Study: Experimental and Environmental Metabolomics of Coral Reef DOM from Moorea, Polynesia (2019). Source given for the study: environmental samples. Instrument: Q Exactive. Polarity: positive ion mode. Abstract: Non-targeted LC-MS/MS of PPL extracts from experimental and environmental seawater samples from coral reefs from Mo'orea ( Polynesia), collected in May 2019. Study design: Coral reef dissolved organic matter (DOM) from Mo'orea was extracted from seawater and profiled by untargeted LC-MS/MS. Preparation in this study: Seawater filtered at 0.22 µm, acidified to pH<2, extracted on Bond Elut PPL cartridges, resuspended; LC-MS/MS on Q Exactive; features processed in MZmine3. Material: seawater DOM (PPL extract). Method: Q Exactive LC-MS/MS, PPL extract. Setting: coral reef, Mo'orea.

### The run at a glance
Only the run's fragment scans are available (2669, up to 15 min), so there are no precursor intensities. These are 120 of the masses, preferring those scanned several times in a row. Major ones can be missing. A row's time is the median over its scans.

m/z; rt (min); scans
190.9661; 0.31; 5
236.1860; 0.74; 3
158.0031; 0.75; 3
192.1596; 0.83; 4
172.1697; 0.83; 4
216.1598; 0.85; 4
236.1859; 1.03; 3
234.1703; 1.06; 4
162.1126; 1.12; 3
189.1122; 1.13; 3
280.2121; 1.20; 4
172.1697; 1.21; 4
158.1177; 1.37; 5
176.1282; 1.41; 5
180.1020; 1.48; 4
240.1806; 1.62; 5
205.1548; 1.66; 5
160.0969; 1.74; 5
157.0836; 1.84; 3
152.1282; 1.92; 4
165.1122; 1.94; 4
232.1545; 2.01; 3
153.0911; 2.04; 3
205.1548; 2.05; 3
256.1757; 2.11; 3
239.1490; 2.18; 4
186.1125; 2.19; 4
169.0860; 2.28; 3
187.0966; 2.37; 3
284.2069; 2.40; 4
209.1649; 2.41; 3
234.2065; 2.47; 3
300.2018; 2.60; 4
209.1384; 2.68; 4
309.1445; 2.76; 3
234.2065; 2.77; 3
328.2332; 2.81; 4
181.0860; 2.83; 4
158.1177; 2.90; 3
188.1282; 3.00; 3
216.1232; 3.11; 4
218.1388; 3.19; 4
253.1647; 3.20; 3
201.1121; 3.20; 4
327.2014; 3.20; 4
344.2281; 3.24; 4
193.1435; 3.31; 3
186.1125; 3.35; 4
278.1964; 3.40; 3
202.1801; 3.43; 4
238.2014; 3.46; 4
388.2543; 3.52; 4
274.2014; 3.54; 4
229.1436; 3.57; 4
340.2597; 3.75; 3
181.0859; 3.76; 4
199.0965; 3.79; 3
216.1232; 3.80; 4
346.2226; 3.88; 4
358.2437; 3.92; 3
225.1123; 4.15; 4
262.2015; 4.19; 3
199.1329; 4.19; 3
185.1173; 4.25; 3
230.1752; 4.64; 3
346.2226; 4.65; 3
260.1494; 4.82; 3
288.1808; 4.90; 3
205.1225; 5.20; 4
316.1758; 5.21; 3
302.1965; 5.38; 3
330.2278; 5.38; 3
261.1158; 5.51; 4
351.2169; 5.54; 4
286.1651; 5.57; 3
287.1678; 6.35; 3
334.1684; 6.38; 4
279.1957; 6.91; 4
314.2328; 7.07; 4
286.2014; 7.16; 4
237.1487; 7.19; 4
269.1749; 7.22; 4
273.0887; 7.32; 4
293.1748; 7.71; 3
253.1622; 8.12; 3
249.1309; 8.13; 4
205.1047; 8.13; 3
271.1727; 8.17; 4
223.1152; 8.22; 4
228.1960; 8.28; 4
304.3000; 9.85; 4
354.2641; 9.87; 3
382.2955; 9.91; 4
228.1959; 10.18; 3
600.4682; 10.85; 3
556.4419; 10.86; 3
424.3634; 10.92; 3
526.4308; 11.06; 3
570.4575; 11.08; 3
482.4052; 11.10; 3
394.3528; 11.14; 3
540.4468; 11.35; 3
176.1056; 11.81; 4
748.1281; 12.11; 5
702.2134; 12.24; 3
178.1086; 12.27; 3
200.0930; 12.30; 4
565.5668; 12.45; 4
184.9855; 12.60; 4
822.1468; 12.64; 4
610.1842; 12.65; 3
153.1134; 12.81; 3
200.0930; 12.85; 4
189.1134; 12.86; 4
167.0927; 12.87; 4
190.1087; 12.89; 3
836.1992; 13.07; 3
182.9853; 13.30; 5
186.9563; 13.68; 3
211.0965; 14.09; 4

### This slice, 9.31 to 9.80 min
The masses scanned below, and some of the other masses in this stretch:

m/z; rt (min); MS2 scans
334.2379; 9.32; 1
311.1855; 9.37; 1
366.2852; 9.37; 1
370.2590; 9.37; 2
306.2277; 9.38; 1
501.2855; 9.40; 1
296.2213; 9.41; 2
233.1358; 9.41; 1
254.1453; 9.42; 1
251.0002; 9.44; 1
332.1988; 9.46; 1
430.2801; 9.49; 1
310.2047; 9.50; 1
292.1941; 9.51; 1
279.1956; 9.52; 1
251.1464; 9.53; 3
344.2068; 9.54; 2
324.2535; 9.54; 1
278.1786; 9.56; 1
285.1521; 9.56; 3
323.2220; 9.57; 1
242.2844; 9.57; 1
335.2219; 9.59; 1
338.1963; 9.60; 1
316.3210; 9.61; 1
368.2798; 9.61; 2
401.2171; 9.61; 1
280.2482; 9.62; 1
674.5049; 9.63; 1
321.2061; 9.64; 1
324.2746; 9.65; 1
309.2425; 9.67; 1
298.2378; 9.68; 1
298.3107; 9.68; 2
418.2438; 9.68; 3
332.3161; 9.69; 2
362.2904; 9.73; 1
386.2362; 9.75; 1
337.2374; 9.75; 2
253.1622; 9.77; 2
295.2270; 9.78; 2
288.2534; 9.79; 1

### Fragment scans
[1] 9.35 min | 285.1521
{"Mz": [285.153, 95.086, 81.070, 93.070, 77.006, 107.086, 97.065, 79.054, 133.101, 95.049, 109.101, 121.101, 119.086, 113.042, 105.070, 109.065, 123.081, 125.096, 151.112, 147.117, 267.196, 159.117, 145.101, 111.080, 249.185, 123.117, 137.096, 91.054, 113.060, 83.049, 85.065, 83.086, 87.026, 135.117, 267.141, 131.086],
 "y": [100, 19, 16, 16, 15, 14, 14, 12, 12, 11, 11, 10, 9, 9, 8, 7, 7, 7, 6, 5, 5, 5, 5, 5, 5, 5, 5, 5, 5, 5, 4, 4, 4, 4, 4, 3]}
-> Ion formula probably C15H25O3S+. Estimated probability 0.72.
Fragment ions: 285.153: precursor | 267.141: C15H23O2S+ (loss of H2O) | 159.117: C12H15+ | 151.112: C10H15O+ | 147.117: C11H15+ | 145.101: C11H13+ | 137.096: C9H13O+ | 135.117: C10H15+ | 131.086: C10H11+ | 125.096: C8H13O+ | 123.117: C9H15+ | 119.086: C9H11+ | 113.060: C6H9O2+ | 113.042: C6H9S+ | 111.080: C7H11O+ | 109.101: C8H13+ | 109.065: C7H9O+ | 107.086: C8H11+ | 105.070: C8H9+ | 97.065: C6H9O+ | 95.086: C7H11+ | 95.049: C6H7O+ | 93.070: C7H9+ | 91.054: C7H7+ | 87.026: C4H7S+ | 85.065: C5H9O+ | 83.086: C6H11+ | 83.049: C5H7O+ | 81.070: C6H9+ | 79.054: C6H7+ | 77.006: C2H5OS+

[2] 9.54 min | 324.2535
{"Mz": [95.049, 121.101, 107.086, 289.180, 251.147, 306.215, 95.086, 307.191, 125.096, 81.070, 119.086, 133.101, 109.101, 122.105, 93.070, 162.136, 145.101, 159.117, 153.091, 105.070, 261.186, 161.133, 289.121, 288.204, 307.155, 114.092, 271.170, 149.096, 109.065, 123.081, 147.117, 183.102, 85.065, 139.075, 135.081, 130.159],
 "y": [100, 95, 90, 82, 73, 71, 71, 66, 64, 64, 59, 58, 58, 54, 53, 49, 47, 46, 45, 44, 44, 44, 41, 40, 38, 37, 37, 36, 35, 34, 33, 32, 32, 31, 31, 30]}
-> The ion is C19H34NO3+. Estimated probability 1.00.
Fragment ions: 261.186: C17H25O2+ | 183.102: C10H15O3+ | 161.133: C12H17+ | 159.117: C12H15+ | 153.091: C9H13O2+ | 149.096: C10H13O+ | 147.117: C11H15+ | 145.101: C11H13+ | 139.075: C8H11O2+ | 135.081: C9H11O+ | 130.159: C8H20N+ | 125.096: C8H13O+ | 119.086: C9H11+ | 114.092: C6H12NO+ | 109.101: C8H13+ | 109.065: C7H9O+ | 107.086: C8H11+ | 105.070: C8H9+ | 95.086: C7H11+ | 95.049: C6H7O+ | 93.070: C7H9+ | 85.065: C5H9O+ | 81.070: C6H9+

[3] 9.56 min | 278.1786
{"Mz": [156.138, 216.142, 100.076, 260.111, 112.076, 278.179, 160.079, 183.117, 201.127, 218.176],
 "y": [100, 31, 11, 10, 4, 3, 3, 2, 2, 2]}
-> C13H28NO3S+; most likely C13H27NO3S as [M+H]+. No structure assigned. Estimated probability 0.73.
Structure candidates for C13H27NO3S [M+H]+, most likely first: CCCCN(CCCC)C(=O)SCCOCCO (in silico), p=0.12 | not listed, p=0.88
Fragment ions: 278.179: precursor | 216.142: C11H22NOS+ (loss of C2H6O2) | 156.138: C9H18NO+ | 100.076: C5H10NO+

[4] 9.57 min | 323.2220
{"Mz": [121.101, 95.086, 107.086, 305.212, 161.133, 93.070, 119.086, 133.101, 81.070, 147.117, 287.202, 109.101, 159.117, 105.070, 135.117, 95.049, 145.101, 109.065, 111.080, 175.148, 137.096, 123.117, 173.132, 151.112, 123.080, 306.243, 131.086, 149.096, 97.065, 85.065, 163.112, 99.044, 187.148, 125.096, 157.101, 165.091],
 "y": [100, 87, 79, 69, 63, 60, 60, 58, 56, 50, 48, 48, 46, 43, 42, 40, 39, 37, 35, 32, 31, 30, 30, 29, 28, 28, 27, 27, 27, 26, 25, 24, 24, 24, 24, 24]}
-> The ion is C19H31O4+. Estimated probability 0.99.
Fragment ions: 305.212: C19H29O3+ (loss of H2O) | 187.148: C14H19+ | 175.148: C13H19+ | 173.132: C13H17+ | 165.091: C10H13O2+ | 163.112: C11H15O+ | 161.133: C12H17+ | 159.117: C12H15+ | 157.101: C12H13+ | 151.112: C10H15O+ | 149.096: C10H13O+ | 147.117: C11H15+ | 145.101: C11H13+ | 137.096: C9H13O+ | 135.117: C10H15+ | 131.086: C10H11+ | 125.096: C8H13O+ | 123.117: C9H15+ | 119.086: C9H11+ | 111.080: C7H11O+ | 109.101: C8H13+ | 109.065: C7H9O+ | 107.086: C8H11+ | 105.070: C8H9+ | 99.044: C5H7O2+ | 97.065: C6H9O+ | 95.086: C7H11+ | 95.049: C6H7O+ | 93.070: C7H9+ | 85.065: C5H9O+ | 81.070: C6H9+

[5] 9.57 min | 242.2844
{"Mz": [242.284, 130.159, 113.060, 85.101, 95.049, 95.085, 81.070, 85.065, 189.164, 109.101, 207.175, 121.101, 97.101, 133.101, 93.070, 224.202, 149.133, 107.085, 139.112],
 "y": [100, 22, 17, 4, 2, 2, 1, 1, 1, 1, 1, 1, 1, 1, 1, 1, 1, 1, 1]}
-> The ion is C16H36N+. Estimated probability 1.00. Likely class: Organonitrogen compounds.
Fragment ions: 242.284: precursor | 130.159: C8H20N+ | 85.101: C6H13+

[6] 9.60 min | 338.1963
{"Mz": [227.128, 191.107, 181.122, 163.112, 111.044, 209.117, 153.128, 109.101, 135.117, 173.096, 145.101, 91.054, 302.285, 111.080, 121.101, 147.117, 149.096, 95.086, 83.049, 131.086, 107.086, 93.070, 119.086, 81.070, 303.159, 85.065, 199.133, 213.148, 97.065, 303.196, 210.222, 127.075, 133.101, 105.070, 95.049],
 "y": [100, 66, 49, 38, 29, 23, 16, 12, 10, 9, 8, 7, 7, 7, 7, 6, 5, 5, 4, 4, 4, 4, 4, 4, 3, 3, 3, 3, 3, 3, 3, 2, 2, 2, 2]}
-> C18H28NO5+; most likely C18H24O5 as [M+NH4]+. No structure assigned. Estimated probability 0.99.
Fragment ions: 227.128: C12H19O4+ | 209.117: C12H17O3+ | 191.107: C12H15O2+ | 181.122: C11H17O2+ | 173.096: C12H13O+ | 163.112: C11H15O+ | 153.128: C10H17O+ | 149.096: C10H13O+ | 147.117: C11H15+ | 145.101: C11H13+ | 135.117: C10H15+ | 131.086: C10H11+ | 111.080: C7H11O+ | 111.044: C6H7O2+ | 109.101: C8H13+ | 107.086: C8H11+ | 95.086: C7H11+ | 93.070: C7H9+ | 91.054: C7H7+ | 83.049: C5H7O+

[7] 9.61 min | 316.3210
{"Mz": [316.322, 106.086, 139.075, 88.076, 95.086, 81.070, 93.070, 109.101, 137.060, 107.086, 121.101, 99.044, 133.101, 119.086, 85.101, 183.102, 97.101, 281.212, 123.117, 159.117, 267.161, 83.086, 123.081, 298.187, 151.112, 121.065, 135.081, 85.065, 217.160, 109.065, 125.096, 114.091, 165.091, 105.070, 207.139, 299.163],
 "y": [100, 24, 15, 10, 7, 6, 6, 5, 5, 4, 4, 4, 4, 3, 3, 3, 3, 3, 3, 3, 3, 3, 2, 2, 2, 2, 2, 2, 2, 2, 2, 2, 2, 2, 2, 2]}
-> The ion is C19H42NO2+. Estimated probability 0.91.
Fragment ions: 316.322: precursor | 125.096: C8H13O+ | 123.117: C9H15+ | 109.101: C8H13+ | 107.086: C8H11+ | 97.101: C7H13+ | 95.086: C7H11+ | 93.070: C7H9+ | 85.101: C6H13+ | 85.065: C5H9O+ | 83.086: C6H11+ | 81.070: C6H9+

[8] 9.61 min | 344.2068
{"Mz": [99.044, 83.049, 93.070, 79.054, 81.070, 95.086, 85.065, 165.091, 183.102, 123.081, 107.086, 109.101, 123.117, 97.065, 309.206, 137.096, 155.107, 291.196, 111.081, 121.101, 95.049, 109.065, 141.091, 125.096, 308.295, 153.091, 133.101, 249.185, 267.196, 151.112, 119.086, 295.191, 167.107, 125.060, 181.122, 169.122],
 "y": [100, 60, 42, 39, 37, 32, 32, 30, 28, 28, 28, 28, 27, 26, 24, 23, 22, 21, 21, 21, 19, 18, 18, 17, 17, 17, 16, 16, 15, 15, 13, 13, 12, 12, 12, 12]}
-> C17H30NO6+; most likely C17H26O6 as [M+NH4]+. No structure assigned. Estimated probability 0.94.
Fragment ions: 267.196: C16H27O3+ (loss of CH3NO3) | 249.185: C16H25O2+ (loss of CH5NO4) | 183.102: C10H15O3+ | 181.122: C11H17O2+ | 169.122: C10H17O2+ | 167.107: C10H15O2+ | 165.091: C10H13O2+ | 155.107: C9H15O2+ | 153.091: C9H13O2+ | 151.112: C10H15O+ | 141.091: C8H13O2+ | 137.096: C9H13O+ | 125.096: C8H13O+ | 125.060: C7H9O2+ | 123.117: C9H15+ | 119.086: C9H11+ | 111.081: C7H11O+ | 109.101: C8H13+ | 109.065: C7H9O+ | 107.086: C8H11+ | 99.044: C5H7O2+ | 97.065: C6H9O+ | 95.086: C7H11+ | 95.049: C6H7O+ | 93.070: C7H9+ | 85.065: C5H9O+ | 83.049: C5H7O+ | 81.070: C6H9+ | 79.054: C6H7+

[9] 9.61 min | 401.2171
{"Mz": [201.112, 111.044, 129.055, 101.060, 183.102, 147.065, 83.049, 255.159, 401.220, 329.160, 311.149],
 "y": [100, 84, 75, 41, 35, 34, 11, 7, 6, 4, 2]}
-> The ion is C20H33O8+. Estimated probability 1.00. Likely class: Carboxylic acids and derivatives.
Fragment ions: 401.220: precursor | 329.160: C16H25O7+ (loss of C4H8O) | 255.159: C14H23O4+ | 201.112: C10H17O4+ | 183.102: C10H15O3+ | 147.065: C6H11O4+ | 129.055: C6H9O3+ | 111.044: C6H7O2+ | 101.060: C5H9O2+ | 83.049: C5H7O+

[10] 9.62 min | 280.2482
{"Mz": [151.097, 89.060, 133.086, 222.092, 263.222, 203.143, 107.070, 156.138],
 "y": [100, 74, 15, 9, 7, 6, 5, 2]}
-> C14H34NO4+; most likely C14H30O4 as [M+NH4]+. No structure assigned. Estimated probability 0.99. Likely class: Organooxygen compounds.
Structure candidates for C14H30O4 [M+NH4]+, most likely first: 2-[2-(2-octoxyethoxy)ethoxy]ethanol, CCCCCCCCOCCOCCOCCO, p=0.43 | not listed, p=0.57
Fragment ions: 263.222: C14H31O4+ (loss of NH3) | 151.097: C6H15O4+ | 107.070: C4H11O3+

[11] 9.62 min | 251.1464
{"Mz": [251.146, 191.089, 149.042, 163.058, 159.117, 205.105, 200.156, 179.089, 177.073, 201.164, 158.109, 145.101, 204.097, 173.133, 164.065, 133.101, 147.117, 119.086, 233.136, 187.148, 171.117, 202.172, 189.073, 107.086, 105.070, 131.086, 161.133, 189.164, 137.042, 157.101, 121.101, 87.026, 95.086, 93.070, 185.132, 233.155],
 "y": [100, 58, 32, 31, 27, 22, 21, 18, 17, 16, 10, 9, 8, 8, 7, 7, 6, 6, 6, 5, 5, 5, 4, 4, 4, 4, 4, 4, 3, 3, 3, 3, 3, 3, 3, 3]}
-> The ion is C15H23OS+. Estimated probability 0.91.
Fragment ions: 251.146: precursor | 233.136: C15H21S+ (loss of H2O) | 205.105: C13H17S+ (loss of C2H6O) | 204.097: C13H16S+• | 201.164: C15H21+ (loss of H2OS) | 200.156: C15H20+• | 191.089: C12H15S+ (loss of C3H8O) | 189.164: C14H21+ (loss of CH2OS) | 189.073: C12H13S+ | 187.148: C14H19+ (loss of CH4OS) | 185.132: C14H17+ | 179.089: C11H15S+ (loss of C4H8O) | 177.073: C11H13S+ (loss of C4H10O) | 173.133: C13H17+ (loss of C2H6OS) | 171.117: C13H15+ | 164.065: C10H12S+• | 163.058: C10H11S+ (loss of C5H12O) | 161.133: C12H17+ (loss of C3H6OS) | 159.117: C12H15+ (loss of C3H8OS) | 158.109: C12H14+• | 157.101: C12H13+ | 149.042: C9H9S+ | 147.117: C11H15+ | 145.101: C11H13+ | 137.042: C8H9S+ | 131.086: C10H11+ | 119.086: C9H11+ | 107.086: C8H11+ | 105.070: C8H9+ | 95.086: C7H11+ | 93.070: C7H9+ | 87.026: C4H7S+

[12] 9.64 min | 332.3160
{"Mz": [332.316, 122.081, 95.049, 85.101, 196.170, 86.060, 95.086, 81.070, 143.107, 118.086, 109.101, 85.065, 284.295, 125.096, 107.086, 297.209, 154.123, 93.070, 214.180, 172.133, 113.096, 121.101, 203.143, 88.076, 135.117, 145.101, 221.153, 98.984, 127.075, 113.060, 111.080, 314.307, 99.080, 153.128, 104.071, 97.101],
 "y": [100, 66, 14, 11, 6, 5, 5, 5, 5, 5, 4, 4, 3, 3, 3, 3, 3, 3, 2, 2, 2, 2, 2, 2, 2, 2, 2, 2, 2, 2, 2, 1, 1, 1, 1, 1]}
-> Ion formula probably C19H42NO3+. Estimated probability 0.55.
Fragment ions: 332.316: precursor | 284.295: C18H38NO+ (loss of CH4O2) | 154.123: C9H16NO+ | 143.107: C8H15O2+ | 125.096: C8H13O+ | 122.081: C4H12NO3+ | 118.086: C5H12NO2+ | 109.101: C8H13+ | 107.086: C8H11+ | 95.086: C7H11+ | 95.049: C6H7O+ | 93.070: C7H9+ | 86.060: C4H8NO+ | 85.101: C6H13+ | 85.065: C5H9O+ | 81.070: C6H9+

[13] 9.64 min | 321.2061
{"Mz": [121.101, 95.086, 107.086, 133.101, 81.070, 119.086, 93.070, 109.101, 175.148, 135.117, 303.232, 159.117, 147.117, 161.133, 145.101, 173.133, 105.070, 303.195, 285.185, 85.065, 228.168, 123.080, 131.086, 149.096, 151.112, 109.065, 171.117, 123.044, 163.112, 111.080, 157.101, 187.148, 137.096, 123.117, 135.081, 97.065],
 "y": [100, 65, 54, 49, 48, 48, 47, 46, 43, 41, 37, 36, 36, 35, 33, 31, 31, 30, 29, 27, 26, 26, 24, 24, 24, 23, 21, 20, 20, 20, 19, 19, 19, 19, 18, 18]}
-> C19H29O4+; most likely C19H28O4 as [M+H]+. No structure assigned. Estimated probability 0.83.
Fragment ions: 303.195: C19H27O3+ (loss of H2O) | 285.185: C19H25O2+ (loss of 2 H2O) | 187.148: C14H19+ | 175.148: C13H19+ | 173.133: C13H17+ | 171.117: C13H15+ | 163.112: C11H15O+ | 161.133: C12H17+ | 159.117: C12H15+ | 157.101: C12H13+ | 151.112: C10H15O+ | 149.096: C10H13O+ | 147.117: C11H15+ | 145.101: C11H13+ | 137.096: C9H13O+ | 135.117: C10H15+ | 135.081: C9H11O+ | 131.086: C10H11+ | 123.117: C9H15+ | 123.044: C7H7O2+ | 119.086: C9H11+ | 111.080: C7H11O+ | 109.101: C8H13+ | 109.065: C7H9O+ | 107.086: C8H11+ | 105.070: C8H9+ | 97.065: C6H9O+ | 95.086: C7H11+ | 93.070: C7H9+ | 85.065: C5H9O+ | 81.070: C6H9+

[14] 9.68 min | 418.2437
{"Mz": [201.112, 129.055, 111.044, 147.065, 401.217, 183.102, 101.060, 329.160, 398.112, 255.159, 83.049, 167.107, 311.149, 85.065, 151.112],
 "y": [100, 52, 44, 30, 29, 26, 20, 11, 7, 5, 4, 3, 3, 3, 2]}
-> Tentative: (AA-BD)2 cylic (C20H32O8, [M+NH4]+), O=C1CCCCC(=O)OCCCCOC(=O)CCCCC(=O)OCCCCO1, or a close isomer.
Fragment ions: 401.217: C20H33O8+ (loss of NH3) | 255.159: C14H23O4+ | 201.112: C10H17O4+ | 183.102: C10H15O3+ | 147.065: C6H11O4+ | 129.055: C6H9O3+ | 111.044: C6H7O2+ | 101.060: C5H9O2+ | 83.049: C5H7O+

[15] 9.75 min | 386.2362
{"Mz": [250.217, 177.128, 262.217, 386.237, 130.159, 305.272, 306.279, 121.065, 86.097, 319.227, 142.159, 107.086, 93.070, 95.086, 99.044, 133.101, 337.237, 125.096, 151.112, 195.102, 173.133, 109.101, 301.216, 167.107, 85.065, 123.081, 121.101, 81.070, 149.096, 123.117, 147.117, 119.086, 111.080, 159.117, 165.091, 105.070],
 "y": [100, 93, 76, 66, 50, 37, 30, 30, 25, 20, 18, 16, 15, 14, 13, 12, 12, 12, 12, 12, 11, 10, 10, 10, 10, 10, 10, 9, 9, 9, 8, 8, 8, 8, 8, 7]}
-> C20H36NO4S+ fits the precursor's mass; [M+H]+ of C20H35NO4S. Structure not assigned.
Fragment ions: 386.237: precursor | 337.237: C20H33O4+ (loss of H3NS) | 319.227: C20H31O3+ | 306.279: C20H36NO+ (loss of SO3) | 305.272: C20H35NO+• | 301.216: C20H29O2+ | 262.217: C17H28NO+ | 250.217: C16H28NO+ | 195.102: C11H15O3+ | 177.128: C12H17O+ | 173.133: C13H17+ | 167.107: C10H15O2+ | 165.091: C10H13O2+ | 159.117: C12H15+ | 151.112: C10H15O+ | 149.096: C10H13O+ | 147.117: C11H15+ | 142.159: C9H20N+ | 130.159: C8H20N+ | 125.096: C8H13O+ | 123.117: C9H15+ | 121.065: C8H9O+ | 119.086: C9H11+ | 111.080: C7H11O+ | 109.101: C8H13+ | 107.086: C8H11+ | 105.070: C8H9+ | 99.044: C5H7O2+ | 95.086: C7H11+ | 93.070: C7H9+ | 86.097: C5H12N+ | 85.065: C5H9O+ | 81.070: C6H9+

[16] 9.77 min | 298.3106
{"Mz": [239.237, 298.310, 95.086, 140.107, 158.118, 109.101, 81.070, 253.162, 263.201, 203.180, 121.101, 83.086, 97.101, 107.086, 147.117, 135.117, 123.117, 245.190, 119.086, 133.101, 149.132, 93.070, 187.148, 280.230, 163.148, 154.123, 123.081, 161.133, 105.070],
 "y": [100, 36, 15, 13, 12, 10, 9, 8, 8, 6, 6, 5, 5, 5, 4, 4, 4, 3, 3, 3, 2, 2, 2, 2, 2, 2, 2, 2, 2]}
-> The ion is C19H40NO+. Estimated probability 1.00.
Structure candidates for C19H40NO [M]+, most likely first: trimethyl(5-oxohexadecyl)azanium, CCCCCCCCCCCC(=O)CCCC[N+](C)(C)C, p=0.50 | not listed, p=0.50
Fragment ions: 298.310: precursor | 239.237: C16H31O+ (loss of C3H9N) | 135.117: C10H15+ | 109.101: C8H13+ | 107.086: C8H11+ | 97.101: C7H13+ | 95.086: C7H11+ | 83.086: C6H11+ | 81.070: C6H9+

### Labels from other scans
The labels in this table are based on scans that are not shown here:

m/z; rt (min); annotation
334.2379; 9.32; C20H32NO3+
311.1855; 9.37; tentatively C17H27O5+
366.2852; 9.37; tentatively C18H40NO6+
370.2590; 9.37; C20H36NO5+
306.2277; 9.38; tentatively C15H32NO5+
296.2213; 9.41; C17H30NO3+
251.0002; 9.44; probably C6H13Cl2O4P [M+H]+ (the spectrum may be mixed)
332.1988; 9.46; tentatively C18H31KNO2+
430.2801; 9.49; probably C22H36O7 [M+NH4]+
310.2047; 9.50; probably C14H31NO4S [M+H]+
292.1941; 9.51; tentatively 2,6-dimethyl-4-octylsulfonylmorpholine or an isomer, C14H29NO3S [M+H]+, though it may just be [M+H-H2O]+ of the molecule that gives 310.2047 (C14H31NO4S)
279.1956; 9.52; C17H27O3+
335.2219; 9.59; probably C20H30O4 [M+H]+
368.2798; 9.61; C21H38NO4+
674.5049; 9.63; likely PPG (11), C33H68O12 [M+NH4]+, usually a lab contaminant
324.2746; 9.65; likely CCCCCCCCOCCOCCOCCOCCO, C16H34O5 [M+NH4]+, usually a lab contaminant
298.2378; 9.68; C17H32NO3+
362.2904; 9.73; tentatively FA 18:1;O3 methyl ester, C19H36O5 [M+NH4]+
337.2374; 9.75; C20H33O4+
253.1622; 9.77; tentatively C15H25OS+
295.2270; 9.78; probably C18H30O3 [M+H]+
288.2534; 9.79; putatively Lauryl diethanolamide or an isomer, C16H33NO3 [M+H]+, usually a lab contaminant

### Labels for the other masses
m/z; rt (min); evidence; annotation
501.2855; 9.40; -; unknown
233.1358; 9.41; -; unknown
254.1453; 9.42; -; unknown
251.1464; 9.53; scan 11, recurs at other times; C15H23OS+ (perhaps background, or a peak's tail)
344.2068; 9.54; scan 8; probably C17H26O6 [M+NH4]+
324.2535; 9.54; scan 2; C19H34NO3+
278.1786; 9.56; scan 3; probably C13H27NO3S [M+H]+
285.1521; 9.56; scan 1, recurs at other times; tentatively C15H25O3S+ (perhaps background, or a peak's tail)
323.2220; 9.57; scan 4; C19H31O4+
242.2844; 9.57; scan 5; C16H36N+
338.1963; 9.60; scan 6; probably C18H24O5 [M+NH4]+
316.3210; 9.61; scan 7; C19H42NO2+
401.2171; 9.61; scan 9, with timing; probably [M+H]+ of the molecule that gives 418.2438 (tentatively (AA-BD)2 cylic or an isomer), usually a lab contaminant
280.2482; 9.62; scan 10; probably C14H30O4 [M+NH4]+
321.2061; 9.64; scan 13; probably C19H28O4 [M+H]+
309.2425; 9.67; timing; probably [M+H-2H2O]+ of the molecule that gives 362.2904 (tentatively FA 18:1;O3 methyl ester)
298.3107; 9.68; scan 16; C19H40NO+
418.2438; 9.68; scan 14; tentatively (AA-BD)2 cylic or an isomer, C20H32O8 [M+NH4]+, usually a lab contaminant
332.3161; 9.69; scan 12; tentatively C19H42NO3+
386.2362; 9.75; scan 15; probably C20H35NO4S [M+H]+

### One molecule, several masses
- At 9.68 min, 2 masses probably come from one molecule, tentatively (AA-BD)2 cylic or an isomer (C20H32O8), usually a lab contaminant: 418.2438 [M+NH4]+ and 401.2171 [M+H]+.
- At 9.73 min, 2 masses probably come from one molecule, tentatively FA 18:1;O3 methyl ester (C19H36O5): 362.2904 [M+NH4]+ and 309.2425 [M+H-2H2O]+.